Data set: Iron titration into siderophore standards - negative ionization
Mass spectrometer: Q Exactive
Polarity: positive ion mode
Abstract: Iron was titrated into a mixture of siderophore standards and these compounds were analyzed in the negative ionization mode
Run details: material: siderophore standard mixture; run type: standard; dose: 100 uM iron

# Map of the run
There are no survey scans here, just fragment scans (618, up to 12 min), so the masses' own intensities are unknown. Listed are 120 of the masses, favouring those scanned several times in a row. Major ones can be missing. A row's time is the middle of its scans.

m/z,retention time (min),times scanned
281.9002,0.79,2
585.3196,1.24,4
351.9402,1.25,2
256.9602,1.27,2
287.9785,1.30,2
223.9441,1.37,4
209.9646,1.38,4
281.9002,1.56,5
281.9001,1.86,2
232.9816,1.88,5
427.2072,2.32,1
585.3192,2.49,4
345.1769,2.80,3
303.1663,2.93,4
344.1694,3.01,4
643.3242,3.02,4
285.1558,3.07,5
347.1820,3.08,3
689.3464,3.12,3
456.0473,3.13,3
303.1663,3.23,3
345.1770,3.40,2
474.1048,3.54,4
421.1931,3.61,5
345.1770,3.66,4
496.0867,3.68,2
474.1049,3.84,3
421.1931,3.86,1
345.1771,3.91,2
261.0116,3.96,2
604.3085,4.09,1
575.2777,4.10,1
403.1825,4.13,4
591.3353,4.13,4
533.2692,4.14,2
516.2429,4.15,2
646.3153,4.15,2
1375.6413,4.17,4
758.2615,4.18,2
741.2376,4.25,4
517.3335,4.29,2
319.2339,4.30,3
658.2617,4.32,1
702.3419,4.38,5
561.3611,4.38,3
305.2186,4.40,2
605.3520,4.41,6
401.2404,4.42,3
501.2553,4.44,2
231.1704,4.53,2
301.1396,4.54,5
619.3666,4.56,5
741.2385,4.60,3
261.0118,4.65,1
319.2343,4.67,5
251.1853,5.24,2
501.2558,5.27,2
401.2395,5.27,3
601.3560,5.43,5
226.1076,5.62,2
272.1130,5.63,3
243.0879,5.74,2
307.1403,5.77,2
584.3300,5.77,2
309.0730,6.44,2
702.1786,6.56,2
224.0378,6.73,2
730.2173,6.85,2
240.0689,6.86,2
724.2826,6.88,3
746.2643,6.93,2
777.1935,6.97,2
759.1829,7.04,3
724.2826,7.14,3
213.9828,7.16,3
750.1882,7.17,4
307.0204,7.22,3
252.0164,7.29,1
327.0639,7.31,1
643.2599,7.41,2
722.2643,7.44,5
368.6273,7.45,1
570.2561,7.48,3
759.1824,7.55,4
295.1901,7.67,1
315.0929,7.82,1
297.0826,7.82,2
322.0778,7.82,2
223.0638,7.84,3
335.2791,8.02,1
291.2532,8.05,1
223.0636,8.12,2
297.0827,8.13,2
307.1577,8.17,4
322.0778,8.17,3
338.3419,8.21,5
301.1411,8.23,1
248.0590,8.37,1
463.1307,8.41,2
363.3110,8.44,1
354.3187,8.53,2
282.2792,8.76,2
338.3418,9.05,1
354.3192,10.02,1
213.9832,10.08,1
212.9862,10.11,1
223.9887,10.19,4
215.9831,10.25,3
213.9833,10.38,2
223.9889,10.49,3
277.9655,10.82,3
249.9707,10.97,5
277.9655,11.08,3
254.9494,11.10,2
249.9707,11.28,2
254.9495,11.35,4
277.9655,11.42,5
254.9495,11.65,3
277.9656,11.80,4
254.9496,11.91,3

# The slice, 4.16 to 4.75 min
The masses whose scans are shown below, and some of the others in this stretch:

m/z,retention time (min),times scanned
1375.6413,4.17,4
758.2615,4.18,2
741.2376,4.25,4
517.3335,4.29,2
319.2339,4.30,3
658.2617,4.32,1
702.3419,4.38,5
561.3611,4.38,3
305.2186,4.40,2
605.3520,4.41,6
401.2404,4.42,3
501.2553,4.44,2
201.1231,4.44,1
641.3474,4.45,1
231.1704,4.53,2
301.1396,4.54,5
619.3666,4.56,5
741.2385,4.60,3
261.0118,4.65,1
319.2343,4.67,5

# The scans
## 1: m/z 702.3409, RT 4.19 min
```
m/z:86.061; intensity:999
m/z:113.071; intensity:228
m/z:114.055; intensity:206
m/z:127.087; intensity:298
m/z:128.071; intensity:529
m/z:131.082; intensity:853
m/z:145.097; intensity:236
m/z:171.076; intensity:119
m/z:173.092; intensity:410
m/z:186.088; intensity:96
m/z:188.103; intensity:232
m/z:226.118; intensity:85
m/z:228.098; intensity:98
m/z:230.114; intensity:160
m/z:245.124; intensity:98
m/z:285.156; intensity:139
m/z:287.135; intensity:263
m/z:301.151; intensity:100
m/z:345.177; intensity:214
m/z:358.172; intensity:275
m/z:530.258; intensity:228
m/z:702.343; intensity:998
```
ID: Fragment formulas: 287.135 C11H19N4O5+, 173.092 C7H13N2O3+, 131.082 C5H11N2O2+, 128.071 C6H10NO2+, 127.087 C6H11N2O+, 86.061 C4H8NO+. Likely formula C28H47N9O12 ([M+H]+, ion C28H48N9O12+). Likely class: Carboxylic acids and derivatives.
Chance of each structure for C28H47N9O12 [M+H]+:
  CC(=O)N(O)CCCC1NC(=O)CNC(=O)CNC(=O)C(C)NC(=O)C(CCCN(O)C(C)=O)NC(=O)C(CCCN(O)C(C)=O)NC1=O (in silico) (0.15)
  CC(=O)N(O)CCCC1N=C(O)CN=C(O)C(C)N=C(O)CN=C(O)C(CCCN(O)C(C)=O)N=C(O)C(CCCN(O)C(C)=O)N=C1O (0.05)
  none of these (0.80)

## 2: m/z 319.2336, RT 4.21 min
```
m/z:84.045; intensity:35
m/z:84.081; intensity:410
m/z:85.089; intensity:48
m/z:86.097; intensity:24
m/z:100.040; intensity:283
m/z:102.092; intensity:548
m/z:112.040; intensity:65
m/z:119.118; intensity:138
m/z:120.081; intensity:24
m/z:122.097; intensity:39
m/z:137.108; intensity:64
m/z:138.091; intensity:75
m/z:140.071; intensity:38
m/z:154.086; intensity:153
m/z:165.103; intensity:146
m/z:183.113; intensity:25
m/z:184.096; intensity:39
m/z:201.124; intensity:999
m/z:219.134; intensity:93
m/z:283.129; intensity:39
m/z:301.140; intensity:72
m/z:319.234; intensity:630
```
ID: Fragment formulas: 201.124 C9H17N2O3+, 165.103 C9H13N2O+, 154.086 C8H12NO2+, 102.092 C5H12NO+, 100.040 C4H6NO2+, 84.081 C5H10N+. Likely formula C14H30N4O4 ([M+H]+, ion C14H31N4O4+).
Chance of each structure for C14H30N4O4 [M+H]+:
  NCCCCCN(O)C(=O)CCC(=O)NCCCCCNO (in silico) (0.17)
  NCCCCCN(O)C(=O)CCC(=O)N(O)CCCCCN (in silico) (0.04)
  none of these (0.79)

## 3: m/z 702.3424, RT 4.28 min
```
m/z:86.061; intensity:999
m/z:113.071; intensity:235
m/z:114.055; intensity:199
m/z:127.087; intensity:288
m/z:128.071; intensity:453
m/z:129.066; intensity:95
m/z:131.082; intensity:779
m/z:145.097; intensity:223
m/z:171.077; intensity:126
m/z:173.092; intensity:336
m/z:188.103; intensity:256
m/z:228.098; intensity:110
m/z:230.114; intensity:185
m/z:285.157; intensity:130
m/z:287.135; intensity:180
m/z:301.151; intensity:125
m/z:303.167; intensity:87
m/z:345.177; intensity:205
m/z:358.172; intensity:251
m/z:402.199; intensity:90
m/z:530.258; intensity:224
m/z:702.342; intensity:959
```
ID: Fragments: 173.092 C7H13N2O3+, 131.082 C5H11N2O2+, 128.071 C6H10NO2+, 86.061 C4H8NO+. Likely formula C28H47N9O12 ([M+H]+, ion C28H48N9O12+). Likely class: Carboxylic acids and derivatives.
Chance of each structure for C28H47N9O12 [M+H]+:
  CC(=O)N(O)CCCC1NC(=O)CNC(=O)CNC(=O)C(C)NC(=O)C(CCCN(O)C(C)=O)NC(=O)C(CCCN(O)C(C)=O)NC1=O (in silico) (0.15)
  CC(=O)N(O)CCCC1N=C(O)CN=C(O)C(C)N=C(O)CN=C(O)C(CCCN(O)C(C)=O)N=C(O)C(CCCN(O)C(C)=O)N=C1O (0.05)
  none of these (0.80)

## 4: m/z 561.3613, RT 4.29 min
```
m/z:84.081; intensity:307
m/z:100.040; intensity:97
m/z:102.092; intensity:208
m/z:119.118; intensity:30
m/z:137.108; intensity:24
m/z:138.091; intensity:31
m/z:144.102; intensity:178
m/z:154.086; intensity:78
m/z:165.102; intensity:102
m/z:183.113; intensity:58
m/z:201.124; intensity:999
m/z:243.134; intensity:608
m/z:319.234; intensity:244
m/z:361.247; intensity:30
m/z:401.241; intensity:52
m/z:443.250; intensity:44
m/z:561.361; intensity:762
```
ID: C25H48N6O8, seen as [M+H]+. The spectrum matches deferoxamine, CC(=O)N(O)CCCCCNC(=O)CCC(=O)N(O)CCCCCNC(=O)CCC(=O)N(O)CCCCCN (MSI level 2). Compound class: Carboxylic acids and derivatives.

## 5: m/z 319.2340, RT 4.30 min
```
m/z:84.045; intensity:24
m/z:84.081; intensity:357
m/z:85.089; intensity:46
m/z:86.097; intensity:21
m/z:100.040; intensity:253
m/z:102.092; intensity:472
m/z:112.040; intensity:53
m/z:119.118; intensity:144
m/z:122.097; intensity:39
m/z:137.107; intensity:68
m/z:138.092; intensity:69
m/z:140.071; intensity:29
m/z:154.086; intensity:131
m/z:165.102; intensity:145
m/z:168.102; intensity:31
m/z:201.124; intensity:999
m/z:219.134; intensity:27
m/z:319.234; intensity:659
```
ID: Likely formula C14H30N4O4 ([M+H]+, ion C14H31N4O4+).
Chance of each structure for C14H30N4O4 [M+H]+:
  NCCCCCN(O)C(=O)CCC(=O)NCCCCCNO (in silico) (0.17)
  NCCCCCN(O)C(=O)CCC(=O)N(O)CCCCCN (in silico) (0.04)
  none of these (0.79)

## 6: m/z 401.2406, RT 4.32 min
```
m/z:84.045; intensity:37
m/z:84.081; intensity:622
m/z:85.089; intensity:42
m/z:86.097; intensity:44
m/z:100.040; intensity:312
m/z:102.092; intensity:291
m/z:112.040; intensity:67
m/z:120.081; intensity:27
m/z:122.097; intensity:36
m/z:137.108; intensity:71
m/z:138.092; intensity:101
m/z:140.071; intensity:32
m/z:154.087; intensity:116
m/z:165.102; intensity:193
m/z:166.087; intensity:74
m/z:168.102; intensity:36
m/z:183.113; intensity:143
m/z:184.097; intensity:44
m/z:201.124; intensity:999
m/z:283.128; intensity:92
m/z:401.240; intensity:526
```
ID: Peaks explained: 201.124 C9H17N2O3+, 100.040 C4H6NO2+, 84.081 C5H10N+. Ion formula C18H33N4O6+; adduct and structure open. Likely class: Macrolactams.

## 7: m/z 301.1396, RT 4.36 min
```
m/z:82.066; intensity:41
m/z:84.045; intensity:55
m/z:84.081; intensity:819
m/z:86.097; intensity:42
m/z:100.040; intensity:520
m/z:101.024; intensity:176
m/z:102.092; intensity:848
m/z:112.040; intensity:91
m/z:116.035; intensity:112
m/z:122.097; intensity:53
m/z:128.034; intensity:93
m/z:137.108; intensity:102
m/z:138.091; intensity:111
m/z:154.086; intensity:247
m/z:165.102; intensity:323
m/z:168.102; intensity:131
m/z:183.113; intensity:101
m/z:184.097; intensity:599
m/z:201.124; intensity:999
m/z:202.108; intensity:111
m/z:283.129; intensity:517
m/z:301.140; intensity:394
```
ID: Ion formula C13H21N2O6+; adduct and structure open.

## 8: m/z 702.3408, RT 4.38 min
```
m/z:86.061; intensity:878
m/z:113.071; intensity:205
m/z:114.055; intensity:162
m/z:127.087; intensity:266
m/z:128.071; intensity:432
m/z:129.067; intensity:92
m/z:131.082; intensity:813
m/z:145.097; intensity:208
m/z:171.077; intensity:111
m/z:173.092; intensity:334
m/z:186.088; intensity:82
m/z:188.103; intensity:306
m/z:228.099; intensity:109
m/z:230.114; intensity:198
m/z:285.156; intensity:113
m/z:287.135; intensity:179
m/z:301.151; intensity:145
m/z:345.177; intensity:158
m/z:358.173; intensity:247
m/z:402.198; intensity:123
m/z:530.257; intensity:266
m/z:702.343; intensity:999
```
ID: Likely formula C28H47N9O12 ([M+H]+, ion C28H48N9O12+). Likely class: Carboxylic acids and derivatives.
Chance of each structure for C28H47N9O12 [M+H]+:
  CC(=O)N(O)CCCC1NC(=O)CNC(=O)CNC(=O)C(C)NC(=O)C(CCCN(O)C(C)=O)NC(=O)C(CCCN(O)C(C)=O)NC1=O (in silico) (0.15)
  CC(=O)N(O)CCCC1N=C(O)CN=C(O)C(C)N=C(O)CN=C(O)C(CCCN(O)C(C)=O)N=C(O)C(CCCN(O)C(C)=O)N=C1O (0.05)
  none of these (0.80)

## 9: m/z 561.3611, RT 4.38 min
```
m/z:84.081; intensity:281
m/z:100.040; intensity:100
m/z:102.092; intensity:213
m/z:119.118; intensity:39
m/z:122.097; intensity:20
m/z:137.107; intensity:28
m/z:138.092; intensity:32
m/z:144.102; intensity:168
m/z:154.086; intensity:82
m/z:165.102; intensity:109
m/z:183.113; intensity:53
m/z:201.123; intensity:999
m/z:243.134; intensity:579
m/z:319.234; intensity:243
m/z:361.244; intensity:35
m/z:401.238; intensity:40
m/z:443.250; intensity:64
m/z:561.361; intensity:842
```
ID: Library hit: deferoxamine; C25H48N6O8; [M+H]+; CC(=O)N(O)CCCCCNC(=O)CCC(=O)N(O)CCCCCNC(=O)CCC(=O)N(O)CCCCCN. (Carboxylic acids and derivatives)

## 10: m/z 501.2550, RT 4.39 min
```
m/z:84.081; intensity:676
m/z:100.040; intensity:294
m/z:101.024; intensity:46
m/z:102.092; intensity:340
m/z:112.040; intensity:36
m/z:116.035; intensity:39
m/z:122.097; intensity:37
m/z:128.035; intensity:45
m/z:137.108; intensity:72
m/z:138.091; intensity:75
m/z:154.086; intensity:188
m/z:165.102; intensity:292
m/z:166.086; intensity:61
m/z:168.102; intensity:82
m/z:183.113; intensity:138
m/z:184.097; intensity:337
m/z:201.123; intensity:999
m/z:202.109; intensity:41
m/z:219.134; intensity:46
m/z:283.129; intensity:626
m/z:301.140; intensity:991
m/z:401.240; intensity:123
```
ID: Likely formula C22H36N4O9 ([M+H]+, ion C22H37N4O9+).
Chance of each structure for C22H36N4O9 [M+H]+:
  O=C1CCC(=O)OC(=O)CCC(=O)N(O)CCCCCNC(=O)CCC(=O)N(O)CCCCCN1 (in silico) (0.16)
  none of these (0.84)

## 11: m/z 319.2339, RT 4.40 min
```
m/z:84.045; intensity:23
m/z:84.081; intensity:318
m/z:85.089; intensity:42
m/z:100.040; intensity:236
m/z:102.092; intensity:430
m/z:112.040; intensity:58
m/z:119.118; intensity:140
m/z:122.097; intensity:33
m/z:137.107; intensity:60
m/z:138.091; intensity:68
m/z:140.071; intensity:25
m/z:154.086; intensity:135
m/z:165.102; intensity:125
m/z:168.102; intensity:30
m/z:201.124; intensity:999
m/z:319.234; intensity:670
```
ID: Likely formula C14H30N4O4 ([M+H]+, ion C14H31N4O4+).
Chance of each structure for C14H30N4O4 [M+H]+:
  NCCCCCN(O)C(=O)CCC(=O)NCCCCCNO (in silico) (0.17)
  NCCCCCN(O)C(=O)CCC(=O)N(O)CCCCCN (in silico) (0.04)
  none of these (0.79)

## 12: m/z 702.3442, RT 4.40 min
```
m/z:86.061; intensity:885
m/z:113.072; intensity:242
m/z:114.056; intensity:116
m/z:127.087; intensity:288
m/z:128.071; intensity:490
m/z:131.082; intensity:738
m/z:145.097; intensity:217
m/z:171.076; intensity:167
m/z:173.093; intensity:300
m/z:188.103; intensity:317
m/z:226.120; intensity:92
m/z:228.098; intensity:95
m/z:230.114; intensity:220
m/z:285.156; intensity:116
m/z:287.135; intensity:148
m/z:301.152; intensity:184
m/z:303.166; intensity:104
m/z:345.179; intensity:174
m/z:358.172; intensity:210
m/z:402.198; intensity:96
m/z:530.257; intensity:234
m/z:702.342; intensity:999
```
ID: Assigned product ions: 131.082 C5H11N2O2+, 128.071 C6H10NO2+, 86.061 C4H8NO+. Likely formula C28H47N9O12 ([M+H]+, ion C28H48N9O12+). Likely class: Carboxylic acids and derivatives.
Chance of each structure for C28H47N9O12 [M+H]+:
  CC(=O)N(O)CCCC1NC(=O)CNC(=O)CNC(=O)C(C)NC(=O)C(CCCN(O)C(C)=O)NC(=O)C(CCCN(O)C(C)=O)NC1=O (in silico) (0.15)
  CC(=O)N(O)CCCC1N=C(O)CN=C(O)C(C)N=C(O)CN=C(O)C(CCCN(O)C(C)=O)N=C(O)C(CCCN(O)C(C)=O)N=C1O (0.05)
  none of these (0.80)

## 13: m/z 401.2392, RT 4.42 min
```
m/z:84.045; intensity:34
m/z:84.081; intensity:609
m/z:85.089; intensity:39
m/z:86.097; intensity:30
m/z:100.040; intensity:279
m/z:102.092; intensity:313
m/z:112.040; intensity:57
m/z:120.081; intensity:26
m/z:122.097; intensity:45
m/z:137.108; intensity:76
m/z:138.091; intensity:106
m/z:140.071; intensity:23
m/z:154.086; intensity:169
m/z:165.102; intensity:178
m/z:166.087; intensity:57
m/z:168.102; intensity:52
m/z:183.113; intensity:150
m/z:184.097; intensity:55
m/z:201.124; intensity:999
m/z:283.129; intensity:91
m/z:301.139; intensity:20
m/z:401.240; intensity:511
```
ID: Ion formula C18H33N4O6+; adduct and structure open. Likely class: Macrolactams.

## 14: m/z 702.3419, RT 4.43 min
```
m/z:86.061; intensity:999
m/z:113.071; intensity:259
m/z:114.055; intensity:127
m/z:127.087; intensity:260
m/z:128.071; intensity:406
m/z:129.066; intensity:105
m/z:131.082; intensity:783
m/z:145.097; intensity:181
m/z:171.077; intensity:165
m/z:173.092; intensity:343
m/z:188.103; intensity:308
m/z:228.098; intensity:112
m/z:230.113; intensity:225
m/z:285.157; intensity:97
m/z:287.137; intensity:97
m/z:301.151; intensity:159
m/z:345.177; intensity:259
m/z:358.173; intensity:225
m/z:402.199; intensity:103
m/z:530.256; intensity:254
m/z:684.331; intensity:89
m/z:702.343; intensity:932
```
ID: Likely formula C28H47N9O12 ([M+H]+, ion C28H48N9O12+). Likely class: Carboxylic acids and derivatives.
Chance of each structure for C28H47N9O12 [M+H]+:
  CC(=O)N(O)CCCC1NC(=O)CNC(=O)CNC(=O)C(C)NC(=O)C(CCCN(O)C(C)=O)NC(=O)C(CCCN(O)C(C)=O)NC1=O (in silico) (0.15)
  CC(=O)N(O)CCCC1N=C(O)CN=C(O)C(C)N=C(O)CN=C(O)C(CCCN(O)C(C)=O)N=C(O)C(CCCN(O)C(C)=O)N=C1O (0.05)
  none of these (0.80)

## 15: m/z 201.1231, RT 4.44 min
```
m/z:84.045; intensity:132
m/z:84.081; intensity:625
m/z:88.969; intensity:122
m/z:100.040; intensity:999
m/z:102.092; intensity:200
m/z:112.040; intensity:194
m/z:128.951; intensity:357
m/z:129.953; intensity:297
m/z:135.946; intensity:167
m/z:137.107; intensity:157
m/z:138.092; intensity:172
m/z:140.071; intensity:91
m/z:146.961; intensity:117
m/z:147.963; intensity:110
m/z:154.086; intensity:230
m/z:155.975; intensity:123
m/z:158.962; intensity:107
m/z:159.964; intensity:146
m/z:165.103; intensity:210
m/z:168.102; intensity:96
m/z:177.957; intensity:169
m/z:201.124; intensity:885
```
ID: Tentatively 1-[5-(hydroxyamino)pentyl]pyrrolidine-2,5-dione, O=C1CCC(=O)N1CCCCCNO (C9H16N2O3, [M+H]+).
Chance of each structure for C9H16N2O3 [M+H]+:
  1-[5-(hydroxyamino)pentyl]pyrrolidine-2,5-dione, O=C1CCC(=O)N1CCCCCNO (0.68)
  none of these (0.32)

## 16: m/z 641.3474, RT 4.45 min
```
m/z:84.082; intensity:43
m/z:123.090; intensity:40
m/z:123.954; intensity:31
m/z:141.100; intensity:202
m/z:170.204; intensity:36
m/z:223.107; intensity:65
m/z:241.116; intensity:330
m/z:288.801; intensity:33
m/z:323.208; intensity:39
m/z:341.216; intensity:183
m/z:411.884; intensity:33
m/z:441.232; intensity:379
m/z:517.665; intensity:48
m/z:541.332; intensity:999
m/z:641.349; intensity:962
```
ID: Fragments: 541.332 C23H46N6NaO7+, 241.116 C9H18N2NaO4+. Tentatively Desferrioxamine G1, NCCCCCN(O)C(=O)CCC(O)=NCCCCCN(O)C(=O)CCC(O)=NCCCCCN(O)C(=O)CCC(=O)O or a related isomer (C27H50N6O10, [M+Na]+). Likely class: Fatty Acyls.
Chance of each structure for C27H50N6O10 [M+Na]+:
  Desferrioxamine G1, NCCCCCN(O)C(=O)CCC(O)=NCCCCCN(O)C(=O)CCC(O)=NCCCCCN(O)C(=O)CCC(=O)O (0.39)
  none of these (0.61)

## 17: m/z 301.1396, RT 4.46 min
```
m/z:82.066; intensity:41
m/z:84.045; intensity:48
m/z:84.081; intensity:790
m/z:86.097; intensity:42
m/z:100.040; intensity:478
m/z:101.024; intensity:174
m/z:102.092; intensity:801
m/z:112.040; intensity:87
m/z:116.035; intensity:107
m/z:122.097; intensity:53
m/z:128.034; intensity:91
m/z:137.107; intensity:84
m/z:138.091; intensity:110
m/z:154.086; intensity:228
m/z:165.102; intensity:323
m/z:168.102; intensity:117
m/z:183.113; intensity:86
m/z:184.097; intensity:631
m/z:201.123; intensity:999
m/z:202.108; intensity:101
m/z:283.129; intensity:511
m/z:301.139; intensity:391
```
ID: Ion formula C13H21N2O6+; adduct and structure open.

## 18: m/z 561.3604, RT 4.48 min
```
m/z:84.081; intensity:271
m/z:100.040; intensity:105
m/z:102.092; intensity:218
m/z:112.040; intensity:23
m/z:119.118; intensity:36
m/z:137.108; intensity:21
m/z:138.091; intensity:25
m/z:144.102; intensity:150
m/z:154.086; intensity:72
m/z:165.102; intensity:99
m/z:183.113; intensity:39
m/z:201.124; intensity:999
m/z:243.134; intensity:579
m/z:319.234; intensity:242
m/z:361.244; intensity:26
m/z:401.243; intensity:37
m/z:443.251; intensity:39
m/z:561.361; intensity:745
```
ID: C25H48N6O8, seen as [M+H]+. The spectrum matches deferoxamine, ON(CCCCCN)C(=O)CCC(=O)NCCCCCN(O)C(=O)CCC(=O)NCCCCCN(O)C(C)=O (MSI level 2). Belongs to Organic acids and derivatives > Carboxylic acids and derivatives.

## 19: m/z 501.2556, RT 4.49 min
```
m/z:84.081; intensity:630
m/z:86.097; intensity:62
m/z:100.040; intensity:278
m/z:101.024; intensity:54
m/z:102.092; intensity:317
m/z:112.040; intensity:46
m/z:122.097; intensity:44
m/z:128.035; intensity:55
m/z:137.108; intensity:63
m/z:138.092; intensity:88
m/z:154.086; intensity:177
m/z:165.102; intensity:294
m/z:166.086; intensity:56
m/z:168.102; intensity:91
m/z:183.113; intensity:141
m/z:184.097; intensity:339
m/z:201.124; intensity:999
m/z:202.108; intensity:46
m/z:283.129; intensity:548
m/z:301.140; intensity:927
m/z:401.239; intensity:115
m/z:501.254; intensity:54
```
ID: Likely formula C22H36N4O9 ([M+H]+, ion C22H37N4O9+).
Chance of each structure for C22H36N4O9 [M+H]+:
  O=C1CCC(=O)OC(=O)CCC(=O)N(O)CCCCCNC(=O)CCC(=O)N(O)CCCCCN1 (in silico) (0.16)
  none of these (0.84)

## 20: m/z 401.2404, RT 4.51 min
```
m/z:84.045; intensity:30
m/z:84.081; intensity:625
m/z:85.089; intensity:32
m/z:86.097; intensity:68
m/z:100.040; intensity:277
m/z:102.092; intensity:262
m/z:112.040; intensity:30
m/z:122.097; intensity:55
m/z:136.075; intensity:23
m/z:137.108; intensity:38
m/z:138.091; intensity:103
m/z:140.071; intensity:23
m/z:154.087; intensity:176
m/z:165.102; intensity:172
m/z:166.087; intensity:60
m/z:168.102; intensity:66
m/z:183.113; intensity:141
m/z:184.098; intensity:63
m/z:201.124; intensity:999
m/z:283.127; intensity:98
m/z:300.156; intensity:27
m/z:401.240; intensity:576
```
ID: Comes out with scan 15, and the two masses fit one molecule, C9H16N2O3, as [M+H]+ there and [2M+H]+ here. That would make the ion C18H33N4O6+.

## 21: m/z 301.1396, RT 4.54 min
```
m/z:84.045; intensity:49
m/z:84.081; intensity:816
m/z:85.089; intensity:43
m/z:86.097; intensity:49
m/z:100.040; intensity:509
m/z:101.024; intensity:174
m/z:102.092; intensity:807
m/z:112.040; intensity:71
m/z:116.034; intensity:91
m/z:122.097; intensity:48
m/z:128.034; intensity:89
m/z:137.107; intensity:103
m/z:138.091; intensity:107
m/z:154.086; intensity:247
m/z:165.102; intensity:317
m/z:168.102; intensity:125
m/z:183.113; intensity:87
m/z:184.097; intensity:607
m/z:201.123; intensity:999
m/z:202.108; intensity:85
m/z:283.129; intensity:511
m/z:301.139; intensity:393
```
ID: Assigned ions: 283.129 C13H19N2O5+, 201.123 C9H17N2O3+, 184.097 C9H14NO3+, 102.092 C5H12NO+, 100.040 C4H6NO2+, 84.081 C5H10N+. Ion formula C13H21N2O6+; adduct and structure open.

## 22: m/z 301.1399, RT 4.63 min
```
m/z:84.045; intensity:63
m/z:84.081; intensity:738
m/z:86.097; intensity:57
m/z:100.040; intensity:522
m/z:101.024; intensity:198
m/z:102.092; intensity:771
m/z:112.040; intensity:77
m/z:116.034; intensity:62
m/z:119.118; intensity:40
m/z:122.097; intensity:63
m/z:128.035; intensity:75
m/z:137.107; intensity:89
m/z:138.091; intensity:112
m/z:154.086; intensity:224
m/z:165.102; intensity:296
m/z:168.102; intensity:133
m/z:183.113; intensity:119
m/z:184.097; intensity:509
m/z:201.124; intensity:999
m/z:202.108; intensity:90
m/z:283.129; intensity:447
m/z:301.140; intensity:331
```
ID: Assigned product ions: 201.124 C9H17N2O3+, 102.092 C5H12NO+. Ion formula C13H21N2O6+; adduct and structure open.

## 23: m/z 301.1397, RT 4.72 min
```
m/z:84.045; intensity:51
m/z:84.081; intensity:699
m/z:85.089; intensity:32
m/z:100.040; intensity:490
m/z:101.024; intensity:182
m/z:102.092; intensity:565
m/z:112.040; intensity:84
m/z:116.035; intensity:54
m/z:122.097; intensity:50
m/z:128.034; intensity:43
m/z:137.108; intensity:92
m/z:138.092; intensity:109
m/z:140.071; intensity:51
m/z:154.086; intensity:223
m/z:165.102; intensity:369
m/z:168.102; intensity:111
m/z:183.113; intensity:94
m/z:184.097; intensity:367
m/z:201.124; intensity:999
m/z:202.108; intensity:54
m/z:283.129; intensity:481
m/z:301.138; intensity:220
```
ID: Ion formula C13H21N2O6+; adduct and structure open.

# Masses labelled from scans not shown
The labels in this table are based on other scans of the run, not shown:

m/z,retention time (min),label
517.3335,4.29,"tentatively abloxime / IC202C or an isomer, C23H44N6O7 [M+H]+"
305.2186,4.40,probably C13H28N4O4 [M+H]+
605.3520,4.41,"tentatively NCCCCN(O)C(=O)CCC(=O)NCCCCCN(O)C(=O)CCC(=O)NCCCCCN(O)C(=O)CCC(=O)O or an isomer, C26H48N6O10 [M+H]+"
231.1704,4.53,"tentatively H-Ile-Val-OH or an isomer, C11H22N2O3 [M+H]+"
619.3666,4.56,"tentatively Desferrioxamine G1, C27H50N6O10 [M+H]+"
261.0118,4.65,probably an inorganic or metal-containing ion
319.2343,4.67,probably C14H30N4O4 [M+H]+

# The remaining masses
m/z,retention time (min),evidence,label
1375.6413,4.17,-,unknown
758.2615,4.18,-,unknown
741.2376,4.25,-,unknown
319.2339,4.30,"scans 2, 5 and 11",probably C14H30N4O4 [M+H]+
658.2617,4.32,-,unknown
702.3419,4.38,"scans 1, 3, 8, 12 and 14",probably C28H47N9O12 [M+H]+
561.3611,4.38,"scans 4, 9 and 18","putatively deferoxamine, C25H48N6O8 [M+H]+"
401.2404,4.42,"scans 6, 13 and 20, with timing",probably [2M+H]+ of the molecule that gives 201.1231 (C9H16N2O3)
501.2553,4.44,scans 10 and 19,probably C22H36N4O9 [M+H]+
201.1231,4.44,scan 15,"tentatively 1-[5-(hydroxyamino)pentyl]pyrrolidine-2,5-dione, C9H16N2O3 [M+H]+"
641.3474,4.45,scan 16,"tentatively Desferrioxamine G1 or an isomer, C27H50N6O10 [M+Na]+"
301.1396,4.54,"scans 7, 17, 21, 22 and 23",C13H21N2O6+
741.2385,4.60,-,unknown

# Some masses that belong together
- At 4.44 min, 2 masses probably come from one molecule, tentatively 1-[5-(hydroxyamino)pentyl]pyrrolidine-2,5-dione (C9H16N2O3): 201.1231 [M+H]+ and 401.2404 [2M+H]+.